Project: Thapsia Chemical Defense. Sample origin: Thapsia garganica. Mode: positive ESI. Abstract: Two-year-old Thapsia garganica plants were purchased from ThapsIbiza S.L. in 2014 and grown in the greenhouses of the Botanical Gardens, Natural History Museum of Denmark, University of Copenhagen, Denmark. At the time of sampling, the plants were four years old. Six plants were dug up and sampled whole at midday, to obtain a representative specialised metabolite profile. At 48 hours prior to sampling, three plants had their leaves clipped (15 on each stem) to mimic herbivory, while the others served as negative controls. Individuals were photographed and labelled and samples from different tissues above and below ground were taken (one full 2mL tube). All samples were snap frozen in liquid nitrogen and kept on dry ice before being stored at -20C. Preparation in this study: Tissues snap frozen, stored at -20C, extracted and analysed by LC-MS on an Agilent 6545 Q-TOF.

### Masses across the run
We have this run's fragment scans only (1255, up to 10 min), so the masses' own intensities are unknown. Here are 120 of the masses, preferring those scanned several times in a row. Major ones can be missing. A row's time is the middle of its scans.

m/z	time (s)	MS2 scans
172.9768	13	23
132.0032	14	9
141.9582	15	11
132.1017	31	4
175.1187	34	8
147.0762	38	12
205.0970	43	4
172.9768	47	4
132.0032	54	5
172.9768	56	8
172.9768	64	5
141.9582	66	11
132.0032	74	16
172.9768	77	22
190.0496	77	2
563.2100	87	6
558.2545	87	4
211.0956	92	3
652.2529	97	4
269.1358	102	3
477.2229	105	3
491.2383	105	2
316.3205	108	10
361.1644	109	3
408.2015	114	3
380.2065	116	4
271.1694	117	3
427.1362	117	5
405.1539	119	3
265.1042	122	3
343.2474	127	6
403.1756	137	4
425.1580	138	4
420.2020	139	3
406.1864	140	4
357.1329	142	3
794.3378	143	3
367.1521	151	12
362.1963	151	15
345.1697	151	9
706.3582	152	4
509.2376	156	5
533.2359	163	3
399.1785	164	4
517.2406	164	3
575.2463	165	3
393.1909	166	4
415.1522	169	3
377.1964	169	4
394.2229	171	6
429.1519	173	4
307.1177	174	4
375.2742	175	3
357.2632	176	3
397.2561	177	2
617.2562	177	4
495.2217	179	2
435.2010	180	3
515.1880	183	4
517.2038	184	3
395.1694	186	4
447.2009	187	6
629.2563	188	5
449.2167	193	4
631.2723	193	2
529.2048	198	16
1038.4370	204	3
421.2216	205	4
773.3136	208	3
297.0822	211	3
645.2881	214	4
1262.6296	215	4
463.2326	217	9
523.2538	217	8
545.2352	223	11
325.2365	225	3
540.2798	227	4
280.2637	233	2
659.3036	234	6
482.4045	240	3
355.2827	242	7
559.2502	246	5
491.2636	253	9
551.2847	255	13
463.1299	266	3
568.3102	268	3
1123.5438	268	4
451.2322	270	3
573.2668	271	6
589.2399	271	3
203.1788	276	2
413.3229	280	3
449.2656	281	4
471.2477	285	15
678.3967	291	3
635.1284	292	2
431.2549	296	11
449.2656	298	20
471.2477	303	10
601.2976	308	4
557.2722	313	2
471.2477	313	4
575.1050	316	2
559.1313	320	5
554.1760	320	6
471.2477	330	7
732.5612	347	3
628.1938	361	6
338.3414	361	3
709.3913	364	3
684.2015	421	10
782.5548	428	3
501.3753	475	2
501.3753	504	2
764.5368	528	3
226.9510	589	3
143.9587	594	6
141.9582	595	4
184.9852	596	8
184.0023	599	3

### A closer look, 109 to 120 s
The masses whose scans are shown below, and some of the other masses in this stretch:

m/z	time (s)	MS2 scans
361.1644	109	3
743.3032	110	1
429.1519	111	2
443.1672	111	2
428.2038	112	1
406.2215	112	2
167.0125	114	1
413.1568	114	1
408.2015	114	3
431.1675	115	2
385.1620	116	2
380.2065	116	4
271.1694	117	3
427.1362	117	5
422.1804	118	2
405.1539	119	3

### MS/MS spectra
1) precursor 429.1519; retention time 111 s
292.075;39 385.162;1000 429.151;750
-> The ion is C21H26NaO8+. Another ion of the same compound would help confirm this. Confidence 0.92.
Peak assignments:
- 429.151 C21H26NaO8+ (precursor)
- 385.162 C20H26NaO6+ (CO2 lost)

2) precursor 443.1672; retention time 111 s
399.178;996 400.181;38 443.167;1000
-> Ion formula probably C22H28NaO8+. A better scan would help confirm this. Confidence 0.79.
Peak assignments:
- 443.167 C22H28NaO8+ (precursor)
- 399.178 C21H28NaO6+ (CO2 lost)

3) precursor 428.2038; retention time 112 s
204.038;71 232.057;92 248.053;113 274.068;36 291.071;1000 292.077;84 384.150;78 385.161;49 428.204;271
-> C22H31NNaO6+; most likely C22H31NO6 as [M+Na]+. No structure assigned. Confidence 0.92. Class: Prenol lipids. Another ion of the same compound would help confirm this.
Peak assignments:
- 428.204 C22H31NNaO6+ (precursor)
- 385.161 C20H26NaO6+ (C2H5N lost)
- 232.057 C10H11NNaO4+

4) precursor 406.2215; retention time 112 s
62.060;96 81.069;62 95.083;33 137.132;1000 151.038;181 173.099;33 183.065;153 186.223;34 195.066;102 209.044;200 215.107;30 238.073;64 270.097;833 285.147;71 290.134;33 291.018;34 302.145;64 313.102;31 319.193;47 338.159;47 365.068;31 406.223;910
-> Comes out with scan 3, and together they fit one molecule, C22H31NO6, as [M+Na]+ there and [M+H]+ here. That would make the ion C22H32NO6+.
Peak assignments:
- 406.223 C22H32NO6+ (precursor)
- 338.159 C17H24NO6+ (C5H8 lost)
- 285.147 C18H21O3+
- 270.097 C12H16NO6+
- 209.044 C10H9O5+
- 195.066 C10H11O4+
- 183.065 C9H11O4+
- 151.038 C8H7O3+
- 137.132 C10H17+
- 81.069 C6H9+
- 62.060 C2H8NO+

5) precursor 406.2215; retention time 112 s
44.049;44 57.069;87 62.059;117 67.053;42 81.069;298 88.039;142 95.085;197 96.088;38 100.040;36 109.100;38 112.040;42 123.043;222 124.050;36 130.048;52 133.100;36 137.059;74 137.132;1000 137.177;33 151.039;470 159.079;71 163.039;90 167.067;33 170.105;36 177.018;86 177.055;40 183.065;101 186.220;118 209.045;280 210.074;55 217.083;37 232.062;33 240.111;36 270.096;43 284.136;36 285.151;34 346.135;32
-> Appears at about the same time as scan 3, and together they fit one molecule, C22H31NO6, as [M+Na]+ there and [M+H]+ here. So this ion is probably C22H32NO6+.
Peak assignments:
- 270.096 C12H16NO6+
- 210.074 C10H12NO4+
- 209.045 C10H9O5+
- 183.065 C9H11O4+
- 177.055 C10H9O3+
- 177.018 C9H5O4+
- 163.039 C9H7O3+
- 159.079 C11H11O+
- 151.039 C8H7O3+
- 137.132 C10H17+
- 137.059 C8H9O2+
- 123.043 C7H7O2+
- 95.085 C7H11+
- 88.039 C3H6NO2+
- 81.069 C6H9+
- 67.053 C5H7+
- 62.059 C2H8NO+
- 57.069 C4H9+
- 44.049 C2H6N+

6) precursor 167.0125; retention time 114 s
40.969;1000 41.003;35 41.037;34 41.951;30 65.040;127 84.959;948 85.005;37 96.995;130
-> Reads as inorganic or metal-containing ion. Confidence 0.80.

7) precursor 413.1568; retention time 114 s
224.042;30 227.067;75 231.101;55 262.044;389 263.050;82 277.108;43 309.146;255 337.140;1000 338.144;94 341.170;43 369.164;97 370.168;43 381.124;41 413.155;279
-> C21H26NaO7+; most likely C21H26O7 as [M+Na]+. No structure assigned. Confidence 0.91.
Peak assignments:
- 413.155 C21H26NaO7+ (precursor)
- 369.164 C20H26NaO5+ (CO2 lost)
- 341.170 C19H26NaO4+ (C2O3 lost)
- 277.108 C15H17O5+
- 262.044 C11H11NaO6+•
- 231.101 C14H15O3+
- 227.067 C12H12NaO3+

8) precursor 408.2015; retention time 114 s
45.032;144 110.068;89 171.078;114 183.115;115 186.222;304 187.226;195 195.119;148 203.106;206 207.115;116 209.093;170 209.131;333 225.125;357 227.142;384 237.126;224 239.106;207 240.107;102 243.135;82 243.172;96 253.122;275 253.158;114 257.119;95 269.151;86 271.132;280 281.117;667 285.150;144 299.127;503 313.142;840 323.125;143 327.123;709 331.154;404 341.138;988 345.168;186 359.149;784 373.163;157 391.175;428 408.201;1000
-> Comes out with scan 7, and the two masses fit one molecule, C21H26O7, as [M+Na]+ there and [M+NH4]+ here. The ion is then C21H30NO7+.
Peak assignments:
- 408.201 C21H30NO7+ (precursor)
- 391.175 C21H27O7+ (NH3 lost)
- 373.163 C21H25O6+ (H2O + NH3 lost)
- 359.149 C20H23O6+
- 345.168 C20H25O5+ (CH5NO2 lost)
- 341.138 C20H21O5+
- 331.154 C19H23O5+ (C2H7NO2 lost)
- 327.123 C19H19O5+
- 323.125 C20H19O4+
- 313.142 C19H21O4+
- 299.127 C18H19O4+
- 281.117 C18H17O3+
- 271.132 C17H19O3+
- 269.151 C18H21O2+
- 253.158 C18H21O+
- 243.172 C17H23O+
- 227.142 C16H19O+
- 209.131 C16H17+
- 207.115 C16H15+
- 203.106 C13H15O2+
- 45.032 C2H5O+

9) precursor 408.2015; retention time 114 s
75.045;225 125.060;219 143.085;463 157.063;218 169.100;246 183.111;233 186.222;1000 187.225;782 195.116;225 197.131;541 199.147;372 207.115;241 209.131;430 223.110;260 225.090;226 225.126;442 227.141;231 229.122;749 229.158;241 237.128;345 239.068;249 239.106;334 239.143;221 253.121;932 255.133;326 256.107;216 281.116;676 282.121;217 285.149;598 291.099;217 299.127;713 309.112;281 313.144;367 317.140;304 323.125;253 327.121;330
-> Elutes with scan 7, and together they fit one molecule, C21H26O7, as [M+Na]+ there and [M+NH4]+ here. That would make the ion C21H30NO7+.
Peak assignments:
- 327.121 C19H19O5+
- 323.125 C20H19O4+
- 317.140 C21H19NO2+•
- 313.144 C19H21O4+
- 309.112 C19H17O4+
- 299.127 C18H19O4+
- 291.099 C19H15O3+
- 285.149 C18H21O3+
- 281.116 C18H17O3+
- 256.107 C16H16O3+•
- 239.143 C17H19O+
- 229.158 C16H21O+
- 229.122 C15H17O2+
- 227.141 C16H19O+
- 225.126 C16H17O+
- 223.110 C16H15O+
- 209.131 C16H17+
- 207.115 C16H15+
- 199.147 C15H19+
- 197.131 C15H17+
- 195.116 C15H15+
- 169.100 C13H13+
- 157.063 C11H9O+
- 143.085 C11H11+
- 125.060 C7H9O2+

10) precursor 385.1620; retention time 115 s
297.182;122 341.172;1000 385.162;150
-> Ion formula probably C20H26NaO6+. A better scan would help confirm this. Confidence 0.83.
Peak assignments:
- 385.162 C20H26NaO6+ (precursor)
- 341.172 C19H26NaO4+ (CO2 lost)

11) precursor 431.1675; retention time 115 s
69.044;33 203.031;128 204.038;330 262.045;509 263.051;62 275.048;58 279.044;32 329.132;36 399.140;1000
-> C21H28NaO8+; most likely C21H28O8 as [M+Na]+. No structure assigned. Confidence 0.81.
Peak assignments:
- 399.140 C20H24NaO7+ (CH4O lost)
- 263.051 C11H12NaO6+
- 204.038 C9H9NaO4+•
- 203.031 C9H8NaO4+

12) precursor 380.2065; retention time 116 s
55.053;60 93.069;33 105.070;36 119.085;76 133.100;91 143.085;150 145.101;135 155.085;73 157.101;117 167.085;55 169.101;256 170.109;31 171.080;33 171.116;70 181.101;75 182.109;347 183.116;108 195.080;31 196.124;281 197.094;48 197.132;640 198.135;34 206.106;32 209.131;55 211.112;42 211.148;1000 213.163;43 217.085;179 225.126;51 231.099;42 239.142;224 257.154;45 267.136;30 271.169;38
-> Ion formula probably C20H30NO6+. Confidence 0.56.
Peak assignments:
- 257.154 C17H21O2+
- 239.142 C17H19O+
- 217.085 C13H13O3+
- 213.163 C16H21+
- 211.148 C16H19+
- 197.132 C15H17+
- 197.094 C14H13O+
- 196.124 C15H16+•
- 183.116 C14H15+
- 182.109 C14H14+•
- 181.101 C14H13+
- 171.116 C13H15+
- 169.101 C13H13+
- 167.085 C13H11+
- 157.101 C12H13+
- 155.085 C12H11+
- 145.101 C11H13+
- 143.085 C11H11+
- 133.100 C10H13+
- 119.085 C9H11+
- 55.053 C4H7+

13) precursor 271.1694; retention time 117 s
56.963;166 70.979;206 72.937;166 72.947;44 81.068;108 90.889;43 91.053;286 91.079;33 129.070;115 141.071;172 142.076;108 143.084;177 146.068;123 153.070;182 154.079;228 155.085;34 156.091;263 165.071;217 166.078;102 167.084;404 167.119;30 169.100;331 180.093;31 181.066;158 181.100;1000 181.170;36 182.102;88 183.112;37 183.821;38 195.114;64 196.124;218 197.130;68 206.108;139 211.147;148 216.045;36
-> C18H23O2+; most likely C18H22O2 as [M+H]+. No structure assigned. Confidence 0.71.
Peak assignments:
- 211.147 C16H19+ (C2H4O2 lost)
- 206.108 C16H14+•
- 196.124 C15H16+•
- 181.100 C14H13+ (C4H10O2 lost)
- 169.100 C13H13+
- 167.084 C13H11+
- 166.078 C13H10+•
- 153.070 C12H9+
- 143.084 C11H11+
- 142.076 C11H10+•
- 129.070 C10H9+
- 91.053 C7H7+

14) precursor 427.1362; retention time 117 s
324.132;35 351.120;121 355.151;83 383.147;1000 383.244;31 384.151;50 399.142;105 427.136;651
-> C21H24NaO8+; most likely C21H24O8 as [M+Na]+. No structure assigned. Confidence 0.77.
Peak assignments:
- 427.136 C21H24NaO8+ (precursor)
- 399.142 C20H24NaO7+ (CO lost)
- 383.147 C20H24NaO6+ (CO2 lost)

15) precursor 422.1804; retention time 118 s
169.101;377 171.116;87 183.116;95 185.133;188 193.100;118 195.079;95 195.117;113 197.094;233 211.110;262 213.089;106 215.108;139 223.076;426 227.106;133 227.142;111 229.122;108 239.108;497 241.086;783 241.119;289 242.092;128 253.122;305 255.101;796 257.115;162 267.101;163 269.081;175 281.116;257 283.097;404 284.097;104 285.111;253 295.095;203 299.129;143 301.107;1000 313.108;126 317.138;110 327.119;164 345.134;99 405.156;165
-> Comes out with scan 14, and together they fit one molecule, C21H24O8, as [M+Na]+ there and [M+NH4]+ here. The ion is then C21H28NO8+.
Peak assignments:
- 405.156 C21H25O8+ (NH3 lost)
- 345.134 C19H21O6+ (C2H7NO2 lost)
- 327.119 C19H19O5+
- 317.138 C18H21O5+
- 313.108 C18H17O5+
- 301.107 C17H17O5+
- 295.095 C18H15O4+
- 285.111 C17H17O4+
- 281.116 C18H17O3+
- 257.115 C16H17O3+
- 255.101 C16H15O3+
- 253.122 C17H17O2+
- 241.086 C15H13O3+
- 229.122 C15H17O2+
- 227.142 C16H19O+
- 227.106 C15H15O2+
- 223.076 C15H11O2+
- 213.089 C14H13O2+
- 211.110 C15H15O+
- 197.094 C14H13O+
- 195.117 C15H15+
- 195.079 C14H11O+
- 193.100 C15H13+
- 185.133 C14H17+
- 183.116 C14H15+
- 171.116 C13H15+
- 169.101 C13H13+

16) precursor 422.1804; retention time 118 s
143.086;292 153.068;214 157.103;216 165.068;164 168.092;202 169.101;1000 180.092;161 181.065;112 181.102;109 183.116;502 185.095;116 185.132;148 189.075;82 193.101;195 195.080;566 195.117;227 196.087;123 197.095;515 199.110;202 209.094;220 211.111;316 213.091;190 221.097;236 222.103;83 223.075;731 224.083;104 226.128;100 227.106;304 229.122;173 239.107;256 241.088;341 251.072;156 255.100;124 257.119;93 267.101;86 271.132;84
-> Comes out with scan 14, and together they fit one molecule, C21H24O8, as [M+Na]+ there and [M+NH4]+ here. So this ion is probably C21H28NO8+.
Peak assignments:
- 271.132 C17H19O3+
- 255.100 C16H15O3+
- 241.088 C18H11N+•
- 239.107 C16H15O2+
- 229.122 C15H17O2+
- 227.106 C15H15O2+
- 226.128 C8H20NO6+
- 224.083 C15H12O2+•
- 223.075 C15H11O2+
- 221.097 C16H13O+
- 213.091 C14H13O2+
- 211.111 C15H15O+
- 209.094 C15H13O+
- 199.110 C14H15O+
- 197.095 C14H13O+
- 196.087 C14H12O+•
- 195.117 C15H15+
- 195.080 C14H11O+
- 193.101 C15H13+
- 189.075 C8H13O5+
- 185.132 C14H17+
- 185.095 C13H13O+
- 183.116 C14H15+
- 181.065 C13H9O+
- 180.092 C14H12+•
- 169.101 C13H13+
- 168.092 C13H12+•
- 143.086 C11H11+

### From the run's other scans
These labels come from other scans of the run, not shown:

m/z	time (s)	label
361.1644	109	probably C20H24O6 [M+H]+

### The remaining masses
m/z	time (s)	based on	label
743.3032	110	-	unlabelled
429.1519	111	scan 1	probably C21H26NaO8+
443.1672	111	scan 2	tentatively C22H28NaO8+
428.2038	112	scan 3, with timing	probably [M+Na]+ of the molecule that gives 406.2215 (C22H31NO6)
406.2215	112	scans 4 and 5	probably C22H31NO6 [M+H]+
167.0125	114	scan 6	probably an inorganic or metal-containing ion
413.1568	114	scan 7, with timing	probably [M+Na]+ of the molecule that gives 408.2015 (C21H26O7)
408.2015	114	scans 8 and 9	probably C21H26O7 [M+NH4]+
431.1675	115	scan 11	probably C21H28O8 [M+Na]+
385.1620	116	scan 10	tentatively C20H26NaO6+
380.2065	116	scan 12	tentatively C20H30NO6+
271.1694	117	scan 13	probably C18H22O2 [M+H]+
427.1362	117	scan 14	probably C21H24O8 [M+Na]+
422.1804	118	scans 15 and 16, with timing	probably [M+NH4]+ of the molecule that gives 427.1362 (C21H24O8)
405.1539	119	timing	probably [M+H]+ of the molecule that gives 427.1362 (C21H24O8)

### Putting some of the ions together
- At 112 s, 2 masses probably come from one molecule, C22H31NO6: 406.2215 [M+H]+ and 428.2038 [M+Na]+.
- At 114 s, 2 masses probably come from one molecule, C21H26O7: 408.2015 [M+NH4]+ and 413.1568 [M+Na]+.
- At 117 s, 3 masses probably come from one molecule, C21H24O8: 427.1362 [M+Na]+, 405.1539 [M+H]+ and 422.1804 [M+NH4]+.